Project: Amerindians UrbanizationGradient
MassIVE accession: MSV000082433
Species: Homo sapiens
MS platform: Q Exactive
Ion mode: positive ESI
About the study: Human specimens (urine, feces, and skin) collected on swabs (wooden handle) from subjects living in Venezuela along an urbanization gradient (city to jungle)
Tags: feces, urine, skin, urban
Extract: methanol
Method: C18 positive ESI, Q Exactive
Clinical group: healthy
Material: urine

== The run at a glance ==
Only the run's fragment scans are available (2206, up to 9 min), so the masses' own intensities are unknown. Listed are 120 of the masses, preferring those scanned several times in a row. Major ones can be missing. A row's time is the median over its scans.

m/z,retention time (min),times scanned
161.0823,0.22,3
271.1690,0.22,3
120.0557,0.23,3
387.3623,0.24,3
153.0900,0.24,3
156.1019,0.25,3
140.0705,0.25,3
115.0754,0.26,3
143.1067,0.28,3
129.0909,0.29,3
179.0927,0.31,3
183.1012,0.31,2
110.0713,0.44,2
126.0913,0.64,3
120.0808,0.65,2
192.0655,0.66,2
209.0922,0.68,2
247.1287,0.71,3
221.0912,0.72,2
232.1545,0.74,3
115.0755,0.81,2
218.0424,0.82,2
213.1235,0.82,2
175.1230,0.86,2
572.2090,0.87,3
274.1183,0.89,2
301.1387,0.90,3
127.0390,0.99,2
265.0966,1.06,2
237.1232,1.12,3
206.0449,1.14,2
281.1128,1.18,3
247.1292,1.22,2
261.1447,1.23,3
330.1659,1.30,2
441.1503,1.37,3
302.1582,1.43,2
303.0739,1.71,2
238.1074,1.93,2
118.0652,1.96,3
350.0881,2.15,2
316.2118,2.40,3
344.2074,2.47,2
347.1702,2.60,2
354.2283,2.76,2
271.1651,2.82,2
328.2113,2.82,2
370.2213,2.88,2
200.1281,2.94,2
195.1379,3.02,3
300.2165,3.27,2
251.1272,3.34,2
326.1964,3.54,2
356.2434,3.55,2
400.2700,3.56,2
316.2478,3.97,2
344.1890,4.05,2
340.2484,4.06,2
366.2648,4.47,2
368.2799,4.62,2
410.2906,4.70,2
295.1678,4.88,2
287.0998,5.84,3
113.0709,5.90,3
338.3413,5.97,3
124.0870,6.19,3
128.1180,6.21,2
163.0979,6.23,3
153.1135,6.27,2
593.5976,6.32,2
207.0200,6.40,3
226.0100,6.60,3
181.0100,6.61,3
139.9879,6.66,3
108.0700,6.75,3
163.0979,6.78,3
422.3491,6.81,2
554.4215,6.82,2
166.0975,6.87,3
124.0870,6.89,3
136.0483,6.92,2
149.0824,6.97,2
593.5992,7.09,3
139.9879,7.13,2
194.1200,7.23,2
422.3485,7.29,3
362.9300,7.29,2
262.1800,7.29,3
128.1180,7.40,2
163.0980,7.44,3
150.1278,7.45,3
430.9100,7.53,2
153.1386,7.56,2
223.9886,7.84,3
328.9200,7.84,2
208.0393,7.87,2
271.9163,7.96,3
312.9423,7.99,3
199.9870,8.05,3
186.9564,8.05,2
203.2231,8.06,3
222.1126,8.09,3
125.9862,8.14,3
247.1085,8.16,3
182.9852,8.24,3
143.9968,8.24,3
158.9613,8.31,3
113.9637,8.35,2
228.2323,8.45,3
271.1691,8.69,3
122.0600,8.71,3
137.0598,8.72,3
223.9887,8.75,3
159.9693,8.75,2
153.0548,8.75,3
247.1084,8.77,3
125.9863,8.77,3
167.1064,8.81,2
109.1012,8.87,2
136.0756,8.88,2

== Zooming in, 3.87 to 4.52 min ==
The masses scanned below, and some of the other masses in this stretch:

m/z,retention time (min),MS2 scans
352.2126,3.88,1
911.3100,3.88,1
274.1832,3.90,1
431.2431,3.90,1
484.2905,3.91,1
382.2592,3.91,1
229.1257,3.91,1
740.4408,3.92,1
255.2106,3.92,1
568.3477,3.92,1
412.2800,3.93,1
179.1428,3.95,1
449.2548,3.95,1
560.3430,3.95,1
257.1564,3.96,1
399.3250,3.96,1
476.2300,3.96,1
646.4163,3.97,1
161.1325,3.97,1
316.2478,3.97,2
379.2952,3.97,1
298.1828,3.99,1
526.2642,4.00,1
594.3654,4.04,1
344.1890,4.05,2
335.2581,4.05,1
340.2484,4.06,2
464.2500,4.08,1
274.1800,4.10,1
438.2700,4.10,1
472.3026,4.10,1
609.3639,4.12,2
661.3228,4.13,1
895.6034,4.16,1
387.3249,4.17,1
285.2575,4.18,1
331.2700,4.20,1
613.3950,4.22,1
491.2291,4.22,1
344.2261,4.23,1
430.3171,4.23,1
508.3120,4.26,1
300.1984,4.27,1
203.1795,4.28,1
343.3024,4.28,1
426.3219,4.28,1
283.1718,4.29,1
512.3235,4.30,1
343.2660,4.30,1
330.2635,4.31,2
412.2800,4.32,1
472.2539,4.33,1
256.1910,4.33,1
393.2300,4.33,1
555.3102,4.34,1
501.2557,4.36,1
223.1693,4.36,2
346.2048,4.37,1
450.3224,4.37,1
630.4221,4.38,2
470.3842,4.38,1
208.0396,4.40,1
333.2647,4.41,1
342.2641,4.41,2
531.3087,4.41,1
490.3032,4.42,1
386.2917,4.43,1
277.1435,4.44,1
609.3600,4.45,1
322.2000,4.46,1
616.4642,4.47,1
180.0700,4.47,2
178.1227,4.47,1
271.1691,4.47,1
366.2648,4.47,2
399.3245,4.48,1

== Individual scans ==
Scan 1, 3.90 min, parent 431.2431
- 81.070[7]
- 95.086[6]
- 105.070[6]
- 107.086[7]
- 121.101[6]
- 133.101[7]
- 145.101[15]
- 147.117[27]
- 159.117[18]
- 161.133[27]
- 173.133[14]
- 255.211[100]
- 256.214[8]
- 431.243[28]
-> Likely Androsterone glucuronide, CC12CCC3C(CCC4CC(OC5OC(C(=O)O)C(O)C(O)C5O)CCC43C)C1CCC2=O or a close isomer (C25H38O8, [M+H-2H2O]+). Estimated probability 0.82.
Peak assignments:
  431.243: C25H35O6+ (precursor)
  255.211: C19H27+
  173.133: C13H17+
  161.133: C12H17+
  159.117: C12H15+
  147.117: C11H15+
  145.101: C11H13+
  133.101: C10H13+
  121.101: C9H13+
  107.086: C8H11+
  105.070: C8H9+
  95.086: C7H11+
  81.070: C6H9+

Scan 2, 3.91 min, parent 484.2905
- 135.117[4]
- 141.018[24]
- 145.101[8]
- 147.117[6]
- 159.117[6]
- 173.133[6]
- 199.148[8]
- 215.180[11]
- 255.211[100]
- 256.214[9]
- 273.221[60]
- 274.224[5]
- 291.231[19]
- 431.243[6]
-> Comes out with scan 1, and the two masses fit one molecule, C25H38O8, as [M+H-2H2O]+ there and [M+NH4]+ here. Likely Androsterone glucuronide, CC12CCC3C(CCC4CC(OC5OC(C(=O)O)C(O)C(O)C5O)CCC43C)C1CCC2=O or a close isomer (C25H38O8, [M+NH4]+). Estimated probability 0.75.
Peak assignments:
  431.243: C25H35O6+ loss of 2 H2O + NH3
  291.231: C19H31O2+
  273.221: C19H29O+
  255.211: C19H27+
  215.180: C16H23+
  199.148: C15H19+
  173.133: C13H17+
  159.117: C12H15+
  147.117: C11H15+
  145.101: C11H13+
  141.018: C6H5O4+
  135.117: C10H15+

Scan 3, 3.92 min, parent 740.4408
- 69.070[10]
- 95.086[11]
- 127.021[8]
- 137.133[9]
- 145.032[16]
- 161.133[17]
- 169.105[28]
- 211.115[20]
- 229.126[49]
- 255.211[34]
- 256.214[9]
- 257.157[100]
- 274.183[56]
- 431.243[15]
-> Low-mass fragments fit 161.133 C12H17+, 137.133 C10H17+, 95.086 C7H11+, 69.070 C5H9+.

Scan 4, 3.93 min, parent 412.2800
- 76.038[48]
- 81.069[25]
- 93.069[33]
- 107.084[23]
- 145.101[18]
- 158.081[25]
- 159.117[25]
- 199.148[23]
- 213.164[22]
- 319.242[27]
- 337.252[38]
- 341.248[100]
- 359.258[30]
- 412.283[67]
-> Low-mass fragments fit 159.117 C12H15+, 158.081 C7H12NO3+, 145.101 C11H13+.

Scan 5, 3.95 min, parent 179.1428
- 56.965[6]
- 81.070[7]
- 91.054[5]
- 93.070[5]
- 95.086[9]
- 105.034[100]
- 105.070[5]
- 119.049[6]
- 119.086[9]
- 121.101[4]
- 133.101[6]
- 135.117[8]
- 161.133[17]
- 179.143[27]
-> Composition C12H19O+; not identified further. Possibly formed in the source. Some main peaks are unassigned, so the spectrum may be mixed.

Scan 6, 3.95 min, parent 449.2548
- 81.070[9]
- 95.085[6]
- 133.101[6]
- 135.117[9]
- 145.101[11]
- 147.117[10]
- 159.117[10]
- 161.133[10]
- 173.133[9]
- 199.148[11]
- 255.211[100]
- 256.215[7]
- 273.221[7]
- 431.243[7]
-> Appears at about the same time as scan 1, and the two masses fit one molecule, C25H38O8, as [M+H-2H2O]+ there and [M+H-H2O]+ here. Tentatively Androsterone glucuronide, CC12CCC3C(CCC4CC(OC5OC(C(=O)O)C(O)C(O)C5O)CCC43C)C1CCC2=O or a related isomer (C25H38O8, [M+H-H2O]+). Estimated probability 0.58. Class: Steroids and steroid derivatives.
Peak assignments:
  431.243: C25H35O6+ loss of H2O
  273.221: C19H29O+
  255.211: C19H27+
  199.148: C15H19+
  173.133: C13H17+
  161.133: C12H17+
  159.117: C12H15+
  147.117: C11H15+
  145.101: C11H13+
  135.117: C10H15+
  133.101: C10H13+
  95.085: C7H11+
  81.070: C6H9+

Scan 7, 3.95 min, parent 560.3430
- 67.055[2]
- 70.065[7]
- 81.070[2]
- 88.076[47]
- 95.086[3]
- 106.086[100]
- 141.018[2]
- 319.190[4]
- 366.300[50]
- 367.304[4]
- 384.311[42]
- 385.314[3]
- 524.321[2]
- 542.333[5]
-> Tentative composition C28H50NO10+. Estimated probability 0.83.
Peak assignments:
  542.333: C28H48NO9+ loss of H2O
  384.311: C22H42NO4+
  366.300: C22H40NO3+
  106.086: C4H12NO2+
  88.076: C4H10NO+
  70.065: C4H8N+

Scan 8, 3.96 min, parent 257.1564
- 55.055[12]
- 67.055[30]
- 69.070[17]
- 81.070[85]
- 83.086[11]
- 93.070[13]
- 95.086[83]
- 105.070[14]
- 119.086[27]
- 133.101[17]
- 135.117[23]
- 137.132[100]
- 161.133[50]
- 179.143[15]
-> Tentative composition C14H25O2S+. Estimated probability 0.70.
Peak assignments:
  179.143: C12H19O+ loss of C2H6OS
  161.133: C12H17+
  137.132: C10H17+
  135.117: C10H15+
  133.101: C10H13+
  119.086: C9H11+
  105.070: C8H9+
  95.086: C7H11+
  93.070: C7H9+
  83.086: C6H11+
  81.070: C6H9+
  69.070: C5H9+
  67.055: C5H7+
  55.055: C4H7+

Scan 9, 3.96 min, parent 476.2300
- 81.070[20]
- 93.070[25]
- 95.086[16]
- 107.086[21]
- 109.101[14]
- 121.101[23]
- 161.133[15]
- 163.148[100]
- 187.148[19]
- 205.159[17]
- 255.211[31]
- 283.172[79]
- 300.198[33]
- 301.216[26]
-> Mass differences fit C6H8O6 to 300.198. Low-mass fragments fit 163.148 C12H19+, 161.133 C12H17+, 121.101 C9H13+, 109.101 C8H13+, 107.086 C8H11+, 95.086 C7H11+, 93.070 C7H9+, 81.070 C6H9+. Candidate ion formulas, none certain: C22H38NO8S+, score 0.11.

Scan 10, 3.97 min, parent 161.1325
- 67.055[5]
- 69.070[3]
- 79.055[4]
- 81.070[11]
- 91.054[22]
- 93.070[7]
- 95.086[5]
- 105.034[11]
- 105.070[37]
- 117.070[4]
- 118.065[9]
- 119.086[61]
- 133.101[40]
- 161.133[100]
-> Composition C12H17+; not identified further. Estimated probability 0.99.
Peak assignments:
  161.133: C12H17+ (precursor)
  133.101: C10H13+ loss of C2H4
  119.086: C9H11+ loss of C3H6
  117.070: C9H9+ loss of C3H8
  105.070: C8H9+ loss of C4H8
  95.086: C7H11+ loss of C5H6
  93.070: C7H9+ loss of C5H8
  91.054: C7H7+ loss of C5H10
  81.070: C6H9+ loss of C6H8
  79.055: C6H7+ loss of C6H10
  69.070: C5H9+ loss of C7H8
  67.055: C5H7+ loss of C7H10

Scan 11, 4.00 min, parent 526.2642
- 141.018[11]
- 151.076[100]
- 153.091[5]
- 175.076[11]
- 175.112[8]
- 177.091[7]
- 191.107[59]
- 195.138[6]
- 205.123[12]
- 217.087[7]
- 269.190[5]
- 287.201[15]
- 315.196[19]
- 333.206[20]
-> Likely formula C26H36O10 ([M+NH4]+, ion C26H40NO10+). Estimated probability 0.97. Class: Organooxygen compounds.
Peak assignments:
  333.206: C20H29O4+
  315.196: C20H27O3+
  287.201: C19H27O2+
  269.190: C19H25O+
  217.087: C13H13O3+
  205.123: C13H17O2+
  195.138: C12H19O2+
  191.107: C12H15O2+
  177.091: C11H13O2+
  175.112: C12H15O+
  175.076: C11H11O2+
  153.091: C9H13O2+
  151.076: C9H11O2+
  141.018: C6H5O4+

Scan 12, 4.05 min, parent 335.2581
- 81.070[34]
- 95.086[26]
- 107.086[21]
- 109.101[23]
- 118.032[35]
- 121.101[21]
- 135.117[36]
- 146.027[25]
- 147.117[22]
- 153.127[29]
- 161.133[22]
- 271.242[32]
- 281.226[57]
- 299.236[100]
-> Likely formula C21H34O3 ([M+H]+, ion C21H35O3+). Estimated probability 0.87.
Structure candidates for C21H34O3 [M+H]+, most likely first:
  0.18 CC(=O)C1CCC2C3CC(O)C4CC(O)CCC4(C)C3CCC12C
  0.09 5alpha-pregnan-3alpha,11beta-diol-20-one, CC(=O)C1CCC2C3CCC4CC(O)CCC4(C)C3C(O)CC12C
  0.08 3alpha,12alpha-Dihydroxy-5beta-pregnan-20-one, CC(=O)C1CCC2C3CCC4CC(O)CCC4(C)C3CC(O)C12C
  0.07 CC(=O)C1(O)CCC2C3CCC4CC(O)CCC4(C)C3CCC21C
  0.58 other
Peak assignments:
  299.236: C21H31O+ loss of 2 H2O
  281.226: C21H29+ loss of 3 H2O
  271.242: C20H31+ loss of CH2O2 + H2O
  161.133: C12H17+
  153.127: C10H17O+
  147.117: C11H15+
  135.117: C10H15+
  121.101: C9H13+
  109.101: C8H13+
  107.086: C8H11+
  95.086: C7H11+
  81.070: C6H9+

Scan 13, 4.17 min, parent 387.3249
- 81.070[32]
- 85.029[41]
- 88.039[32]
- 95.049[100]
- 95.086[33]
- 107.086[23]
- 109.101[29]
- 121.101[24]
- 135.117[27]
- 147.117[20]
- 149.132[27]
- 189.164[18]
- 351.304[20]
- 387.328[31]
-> Composition C26H43O2+; not identified further. This scan alone may not settle the call. Estimated probability 0.93.
Peak assignments:
  387.328: C26H43O2+ (precursor)
  351.304: C26H39+ loss of 2 H2O
  189.164: C14H21+
  149.132: C11H17+
  147.117: C11H15+
  135.117: C10H15+
  121.101: C9H13+
  109.101: C8H13+
  107.086: C8H11+
  95.086: C7H11+
  95.049: C6H7O+
  85.029: C4H5O2+
  81.070: C6H9+

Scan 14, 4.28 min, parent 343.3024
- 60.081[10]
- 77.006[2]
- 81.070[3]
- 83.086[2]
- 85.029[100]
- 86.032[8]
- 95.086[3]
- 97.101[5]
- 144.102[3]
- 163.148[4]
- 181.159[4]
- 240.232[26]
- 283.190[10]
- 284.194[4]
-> Low-mass fragments fit 85.029 C4H5O2+, 60.081 C3H10N+. Commonly read as 85.029 (the acylcarnitine marker), though other structures fit.

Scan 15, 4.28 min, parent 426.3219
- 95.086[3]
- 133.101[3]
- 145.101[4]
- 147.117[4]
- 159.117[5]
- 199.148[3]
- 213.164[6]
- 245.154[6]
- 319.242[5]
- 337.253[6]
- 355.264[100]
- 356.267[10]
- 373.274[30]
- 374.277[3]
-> [M+NH4]+, C24H40O5, CC(CCC(=O)O)C1CCC2C3C(O)CC4CC(O)CCC4(C)C3CC(O)C12C, cholic acid [level 2].
Peak assignments:
  373.274: C24H37O3+ loss of 2 H2O + NH3
  355.264: C24H35O2+
  337.253: C24H33O+
  213.164: C16H21+
  199.148: C15H19+
  159.117: C12H15+
  147.117: C11H15+
  145.101: C11H13+
  133.101: C10H13+
  95.086: C7H11+

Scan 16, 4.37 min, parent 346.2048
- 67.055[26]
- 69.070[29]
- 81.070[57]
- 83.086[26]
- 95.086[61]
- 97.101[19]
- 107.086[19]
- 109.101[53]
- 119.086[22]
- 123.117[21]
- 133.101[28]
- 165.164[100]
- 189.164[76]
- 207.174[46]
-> Composition C17H32NO4S+; not identified further. Estimated probability 0.97.
Peak assignments:
  207.174: C14H23O+
  189.164: C14H21+
  165.164: C12H21+
  133.101: C10H13+
  123.117: C9H15+
  119.086: C9H11+
  109.101: C8H13+
  107.086: C8H11+
  97.101: C7H13+
  95.086: C7H11+
  83.086: C6H11+
  81.070: C6H9+
  69.070: C5H9+
  67.055: C5H7+

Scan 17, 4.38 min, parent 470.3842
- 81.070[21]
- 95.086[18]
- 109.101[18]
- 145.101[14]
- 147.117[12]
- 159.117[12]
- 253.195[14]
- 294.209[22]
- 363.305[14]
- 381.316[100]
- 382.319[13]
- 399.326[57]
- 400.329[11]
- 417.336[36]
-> Likely formula C27H48O5 ([M+NH4]+, ion C27H52NO5+). Estimated probability 0.97.
Structure candidates for C27H48O5 [M+NH4]+, most likely first:
  0.14 5beta-Bufol, CC(CCCC(C)(O)CO)C1CCC2C3C(O)CC4CC(O)CCC4(C)C3CC(O)C12C
  0.08 5b-Cholestane-3a,7a,12a,24,25-pentol, CC(CCC(O)C(C)(C)O)C1CCC2C3C(O)CC4CC(O)CCC4(C)C3CC(O)C12C
  0.05 5b-Cholestane-3a,7a,12a,23R,25-pentol, CC(CC(O)CC(C)(C)O)C1CCC2C3C(O)CC4CC(O)CCC4(C)C3CC(O)C12C
  0.04 5beta-cholestane-3alpha,7alpha,12alpha,24,26-pentol, CC(CO)C(O)CCC(C)C1CCC2C3C(O)CC4CC(O)CCC4(C)C3CC(O)C12C
  0.69 other
Peak assignments:
  417.336: C27H45O3+ loss of 2 H2O + NH3
  399.326: C27H43O2+
  381.316: C27H41O+
  253.195: C19H25+
  159.117: C12H15+
  147.117: C11H15+
  145.101: C11H13+
  109.101: C8H13+
  95.086: C7H11+
  81.070: C6H9+

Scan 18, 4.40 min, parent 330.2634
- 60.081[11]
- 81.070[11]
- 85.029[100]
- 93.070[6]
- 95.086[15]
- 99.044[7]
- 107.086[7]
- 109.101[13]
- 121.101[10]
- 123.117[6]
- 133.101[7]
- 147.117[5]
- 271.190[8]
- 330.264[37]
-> CAR 11:0, C18H35NO4, [M+H]+; acylcarnitine by its class-specific fragments.
Peak assignments:
  330.264: C18H36NO4+ (precursor)
  271.190: C15H27O4+ loss of C3H9N
  147.117: C11H15+
  133.101: C10H13+
  123.117: C9H15+
  121.101: C9H13+
  109.101: C8H13+
  107.086: C8H11+
  99.044: C5H7O2+
  95.086: C7H11+
  93.070: C7H9+
  85.029: C4H5O2+
  81.070: C6H9+
  60.081: C3H10N+

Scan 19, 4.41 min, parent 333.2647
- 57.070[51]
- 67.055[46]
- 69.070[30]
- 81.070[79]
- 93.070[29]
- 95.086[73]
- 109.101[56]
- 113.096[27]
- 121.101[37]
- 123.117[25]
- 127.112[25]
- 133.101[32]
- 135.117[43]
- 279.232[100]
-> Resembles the [M+H]+ spectrum of FA 18:1;O2 (m/z 315.2530); the precursor differs by +H2O. Ion formula C18H37O5+. The link is tentative.
Peak assignments:
  279.232: C18H31O2+ loss of 3 H2O
  135.117: C10H15+
  133.101: C10H13+
  127.112: C8H15O+
  123.117: C9H15+
  121.101: C9H13+
  113.096: C7H13O+
  109.101: C8H13+
  95.086: C7H11+
  93.070: C7H9+
  81.070: C6H9+
  69.070: C5H9+
  67.055: C5H7+
  57.070: C4H9+

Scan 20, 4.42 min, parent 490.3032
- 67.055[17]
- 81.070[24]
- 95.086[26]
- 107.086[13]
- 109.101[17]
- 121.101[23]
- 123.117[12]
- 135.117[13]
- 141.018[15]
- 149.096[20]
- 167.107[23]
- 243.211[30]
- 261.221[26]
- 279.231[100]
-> Likely formula C24H40O9 ([M+NH4]+, ion C24H44NO9+). Estimated probability 0.98.
Peak assignments:
  279.231: C18H31O2+
  261.221: C18H29O+
  243.211: C18H27+
  167.107: C10H15O2+
  149.096: C10H13O+
  141.018: C6H5O4+
  135.117: C10H15+
  123.117: C9H15+
  121.101: C9H13+
  109.101: C8H13+
  107.086: C8H11+
  95.086: C7H11+
  81.070: C6H9+
  67.055: C5H7+

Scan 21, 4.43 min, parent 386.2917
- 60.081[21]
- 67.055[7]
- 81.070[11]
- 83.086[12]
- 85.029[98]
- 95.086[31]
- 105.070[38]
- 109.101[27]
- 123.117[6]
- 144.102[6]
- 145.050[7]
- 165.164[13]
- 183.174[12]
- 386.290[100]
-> Level 3: CAR 14:1;O | C21H39NO5 | [M+H]+.
Peak assignments:
  386.290: C21H40NO5+ (precursor)
  183.174: C12H23O+
  165.164: C12H21+
  145.050: C6H9O4+
  144.102: C7H14NO2+
  123.117: C9H15+
  109.101: C8H13+
  105.070: C8H9+
  95.086: C7H11+
  85.029: C4H5O2+
  83.086: C6H11+
  81.070: C6H9+
  67.055: C5H7+
  60.081: C3H10N+

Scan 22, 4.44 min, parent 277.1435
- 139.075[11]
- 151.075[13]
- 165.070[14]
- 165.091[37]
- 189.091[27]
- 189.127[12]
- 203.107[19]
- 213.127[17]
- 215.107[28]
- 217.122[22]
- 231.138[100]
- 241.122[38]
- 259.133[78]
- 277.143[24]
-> Likely formula C16H20O4 ([M+H]+, ion C16H21O4+). Estimated probability 0.85.
Structure candidates, most likely first:
  0.21 CC1=C(C)C(=O)C(CCC2(C)CCC(=O)O2)=C(C)C1=O as [M+H]+
  0.16 CC(=CCC1=C(C)C(=O)C(C)=C(C)C1=O)CCC(=O)O as [M+H]+
  0.07 Tocopheronic acid, CC1=C(C)C(=O)C(CCC(C)(O)CCC(=O)O)=C(C)C1=O as [M+H-H2O]+
  0.56 other
Peak assignments:
  277.143: C16H21O4+ (precursor)
  259.133: C16H19O3+ loss of H2O
  241.122: C16H17O2+ loss of 2 H2O
  231.138: C15H19O2+ loss of CH2O2
  217.122: C14H17O2+ loss of C2H4O2
  215.107: C14H15O2+ loss of C2H6O2
  213.127: C15H17O+ loss of CH2O2 + H2O
  203.107: C13H15O2+ loss of C3H6O2
  189.127: C13H17O+ loss of C3H4O3
  189.091: C12H13O2+ loss of C4H8O2
  165.091: C10H13O2+
  165.070: C13H9+
  151.075: C9H11O2+
  139.075: C8H11O2+

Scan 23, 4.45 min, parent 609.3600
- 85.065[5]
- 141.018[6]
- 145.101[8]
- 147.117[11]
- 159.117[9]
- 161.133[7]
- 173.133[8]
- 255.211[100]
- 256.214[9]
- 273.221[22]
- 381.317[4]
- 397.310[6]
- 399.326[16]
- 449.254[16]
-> Likely formula C33H52O10 ([M+H]+, ion C33H53O10+). Estimated probability 0.96. Class: Steroids and steroid derivatives.
Peak assignments:
  449.254: C25H37O7+
  399.326: C27H43O2+
  397.310: C27H41O2+
  381.317: C27H41O+
  273.221: C19H29O+
  255.211: C19H27+
  173.133: C13H17+
  161.133: C12H17+
  159.117: C12H15+
  147.117: C11H15+
  145.101: C11H13+
  141.018: C6H5O4+
  85.065: C5H9O+

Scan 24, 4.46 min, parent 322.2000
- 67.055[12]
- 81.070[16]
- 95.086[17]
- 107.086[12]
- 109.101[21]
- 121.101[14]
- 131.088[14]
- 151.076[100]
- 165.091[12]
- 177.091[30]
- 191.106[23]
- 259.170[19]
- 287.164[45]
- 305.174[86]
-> Likely formula C18H24O4 ([M+NH4]+, ion C18H28NO4+). Estimated probability 0.97.
Structure candidates for C18H24O4 [M+NH4]+, most likely first:
  0.15 CC(=CCCC1(C)CCc2cc(O)c(C)c(C)c2O1)C(=O)O (in silico)
  0.85 other
Peak assignments:
  305.174: C18H25O4+ loss of NH3
  287.164: C18H23O3+ loss of H2O + NH3
  259.170: C17H23O2+ loss of CH5NO2
  191.106: C12H15O2+
  177.091: C11H13O2+
  165.091: C10H13O2+
  151.076: C9H11O2+
  121.101: C9H13+
  109.101: C8H13+
  107.086: C8H11+
  95.086: C7H11+
  81.070: C6H9+
  67.055: C5H7+

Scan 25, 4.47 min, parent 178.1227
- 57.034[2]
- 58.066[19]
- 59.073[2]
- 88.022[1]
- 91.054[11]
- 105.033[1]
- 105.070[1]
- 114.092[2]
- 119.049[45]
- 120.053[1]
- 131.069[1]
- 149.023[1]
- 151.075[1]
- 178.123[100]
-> Composition C11H16NO+; not identified further. Estimated probability 1.00.
Structure candidates for C11H16NO [M]+, most likely first:
  0.31 (3-formylphenyl)methyl-trimethylazanium, C[N+](C)(C)Cc1cccc(C=O)c1
  0.27 (2-formylphenyl)methyl-trimethylazanium, C[N+](C)(C)Cc1ccccc1C=O
  0.16 trimethyl(phenacyl)azanium, C[N+](C)(C)CC(=O)c1ccccc1
  0.04 (4-formylphenyl)methyl-trimethylazanium, C[N+](C)(C)Cc1ccc(C=O)cc1
  0.22 other
Peak assignments:
  178.123: C11H16NO+ (precursor)
  119.049: C8H7O+ loss of C3H9N
  114.092: C6H12NO+ loss of C5H4
  91.054: C7H7+ loss of C4H9NO
  58.066: C3H8N+
  57.034: C3H5O+

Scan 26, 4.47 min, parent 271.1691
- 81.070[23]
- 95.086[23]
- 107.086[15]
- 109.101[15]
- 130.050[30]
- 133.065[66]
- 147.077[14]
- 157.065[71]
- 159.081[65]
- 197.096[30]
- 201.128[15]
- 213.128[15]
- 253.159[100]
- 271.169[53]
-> Likely Estrone, CC12CCC3c4ccc(O)cc4CCC3C1CCC2=O or a close isomer (C18H22O2, [M+H]+). Estimated probability 0.78. Class: Steroids and steroid derivatives.
Structure candidates for C18H22O2 [M+H]+, most likely first:
  0.26 Estrone, CC12CCC3c4ccc(O)cc4CCC3C1CCC2=O
  0.05 CC12CCC(=O)C1C1CCc3cc(O)ccc3C1CC2
  0.03 CC12CCC3c4ccc(O)cc4CCC3C1CC(=O)C2
  0.03 CC12CCC3c4ccc(O)cc4CCC3C1CC1OC12
  0.63 other
Peak assignments:
  271.169: C18H23O2+ (precursor)
  253.159: C18H21O+ loss of H2O
  213.128: C15H17O+ loss of C3H6O
  201.128: C14H17O+ loss of C4H6O
  197.096: C14H13O+ loss of C4H10O
  159.081: C11H11O+
  157.065: C11H9O+
  133.065: C9H9O+
  109.101: C8H13+
  107.086: C8H11+
  95.086: C7H11+
  81.070: C6H9+

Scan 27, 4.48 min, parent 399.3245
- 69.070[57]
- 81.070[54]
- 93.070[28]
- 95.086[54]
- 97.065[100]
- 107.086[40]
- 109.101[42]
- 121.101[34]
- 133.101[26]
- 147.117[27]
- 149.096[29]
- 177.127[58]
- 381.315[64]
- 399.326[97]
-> Composition C27H43O2+; not identified further. Estimated probability 1.00.
Peak assignments:
  399.326: C27H43O2+ (precursor)
  381.315: C27H41O+ loss of H2O
  177.127: C12H17O+
  149.096: C10H13O+
  147.117: C11H15+
  133.101: C10H13+
  121.101: C9H13+
  109.101: C8H13+
  107.086: C8H11+
  97.065: C6H9O+
  95.086: C7H11+
  93.070: C7H9+
  81.070: C6H9+
  69.070: C5H9+

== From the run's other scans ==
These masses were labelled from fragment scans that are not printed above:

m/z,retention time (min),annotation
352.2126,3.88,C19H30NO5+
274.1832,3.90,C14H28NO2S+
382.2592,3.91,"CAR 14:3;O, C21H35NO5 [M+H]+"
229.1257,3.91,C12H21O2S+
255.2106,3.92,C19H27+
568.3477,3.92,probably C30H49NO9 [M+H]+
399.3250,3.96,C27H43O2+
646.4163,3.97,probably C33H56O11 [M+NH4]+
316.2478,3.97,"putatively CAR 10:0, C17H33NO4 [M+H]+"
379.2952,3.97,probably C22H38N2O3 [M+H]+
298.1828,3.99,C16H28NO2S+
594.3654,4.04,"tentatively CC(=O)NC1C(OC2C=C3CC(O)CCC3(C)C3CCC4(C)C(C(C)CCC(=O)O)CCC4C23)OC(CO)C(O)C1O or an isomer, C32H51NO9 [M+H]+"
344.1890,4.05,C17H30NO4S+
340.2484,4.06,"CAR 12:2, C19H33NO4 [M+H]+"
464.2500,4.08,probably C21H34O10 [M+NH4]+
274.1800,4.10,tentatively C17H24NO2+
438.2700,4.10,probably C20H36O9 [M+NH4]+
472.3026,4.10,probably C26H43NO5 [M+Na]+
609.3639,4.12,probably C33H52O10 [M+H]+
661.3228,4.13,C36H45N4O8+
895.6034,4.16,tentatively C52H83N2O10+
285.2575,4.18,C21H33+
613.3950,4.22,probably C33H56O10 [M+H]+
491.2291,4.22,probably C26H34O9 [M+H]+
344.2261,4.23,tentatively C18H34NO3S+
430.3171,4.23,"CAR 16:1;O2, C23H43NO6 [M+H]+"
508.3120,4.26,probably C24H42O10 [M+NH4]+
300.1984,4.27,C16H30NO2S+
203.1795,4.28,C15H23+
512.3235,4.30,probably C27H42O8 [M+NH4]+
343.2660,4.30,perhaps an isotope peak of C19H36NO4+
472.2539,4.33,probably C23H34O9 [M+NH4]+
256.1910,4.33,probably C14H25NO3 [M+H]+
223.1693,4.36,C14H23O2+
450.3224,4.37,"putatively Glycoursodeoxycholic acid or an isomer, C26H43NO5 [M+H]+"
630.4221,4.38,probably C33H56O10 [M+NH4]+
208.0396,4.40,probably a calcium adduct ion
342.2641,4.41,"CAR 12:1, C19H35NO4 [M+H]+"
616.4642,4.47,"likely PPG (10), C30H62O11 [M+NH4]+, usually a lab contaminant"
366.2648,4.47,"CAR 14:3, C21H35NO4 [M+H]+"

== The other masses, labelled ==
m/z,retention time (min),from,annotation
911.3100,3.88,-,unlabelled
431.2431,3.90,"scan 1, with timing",probably [M+H-2H2O]+ of the molecule that gives 484.2905 (likely Androsterone glucuronide or an isomer)
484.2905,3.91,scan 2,"likely Androsterone glucuronide or an isomer, C25H38O8 [M+NH4]+"
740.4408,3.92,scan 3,unlabelled
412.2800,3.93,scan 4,unlabelled
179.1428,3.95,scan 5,probably C12H19O+ (the spectrum may be mixed)
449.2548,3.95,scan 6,"tentatively Androsterone glucuronide or an isomer, C25H38O8 [M+H-H2O]+"
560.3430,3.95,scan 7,tentatively C28H50NO10+
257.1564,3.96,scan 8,tentatively C14H25O2S+
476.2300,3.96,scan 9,unlabelled
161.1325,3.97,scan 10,C12H17+
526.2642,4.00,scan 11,probably C26H36O10 [M+NH4]+
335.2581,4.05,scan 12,probably C21H34O3 [M+H]+
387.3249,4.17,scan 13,probably C26H43O2+
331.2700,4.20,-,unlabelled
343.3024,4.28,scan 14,unlabelled
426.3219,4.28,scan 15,"putatively cholic acid, C24H40O5 [M+NH4]+"
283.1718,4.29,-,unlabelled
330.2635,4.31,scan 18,"CAR 11:0, C18H35NO4 [M+H]+"
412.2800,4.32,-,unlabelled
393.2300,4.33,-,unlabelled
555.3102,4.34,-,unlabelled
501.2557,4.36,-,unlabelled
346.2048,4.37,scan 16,C17H32NO4S+
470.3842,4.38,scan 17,probably C27H48O5 [M+NH4]+
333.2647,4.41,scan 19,C18H37O5+
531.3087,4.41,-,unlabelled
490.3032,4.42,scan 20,probably C24H40O9 [M+NH4]+
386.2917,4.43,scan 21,"CAR 14:1;O, C21H39NO5 [M+H]+"
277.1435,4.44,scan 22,probably C16H20O4 [M+H]+
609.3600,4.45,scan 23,probably C33H52O10 [M+H]+
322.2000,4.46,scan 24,probably C18H24O4 [M+NH4]+
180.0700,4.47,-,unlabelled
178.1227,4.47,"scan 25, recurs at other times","C11H16NO+ (perhaps background, or a peak's tail)"
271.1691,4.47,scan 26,"likely Estrone or an isomer, C18H22O2 [M+H]+"
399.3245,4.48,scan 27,C27H43O2+

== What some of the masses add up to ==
- At 3.91 min, 2 masses probably come from one molecule, likely Androsterone glucuronide or an isomer (C25H38O8): 484.2905 [M+NH4]+ and 431.2431 [M+H-2H2O]+.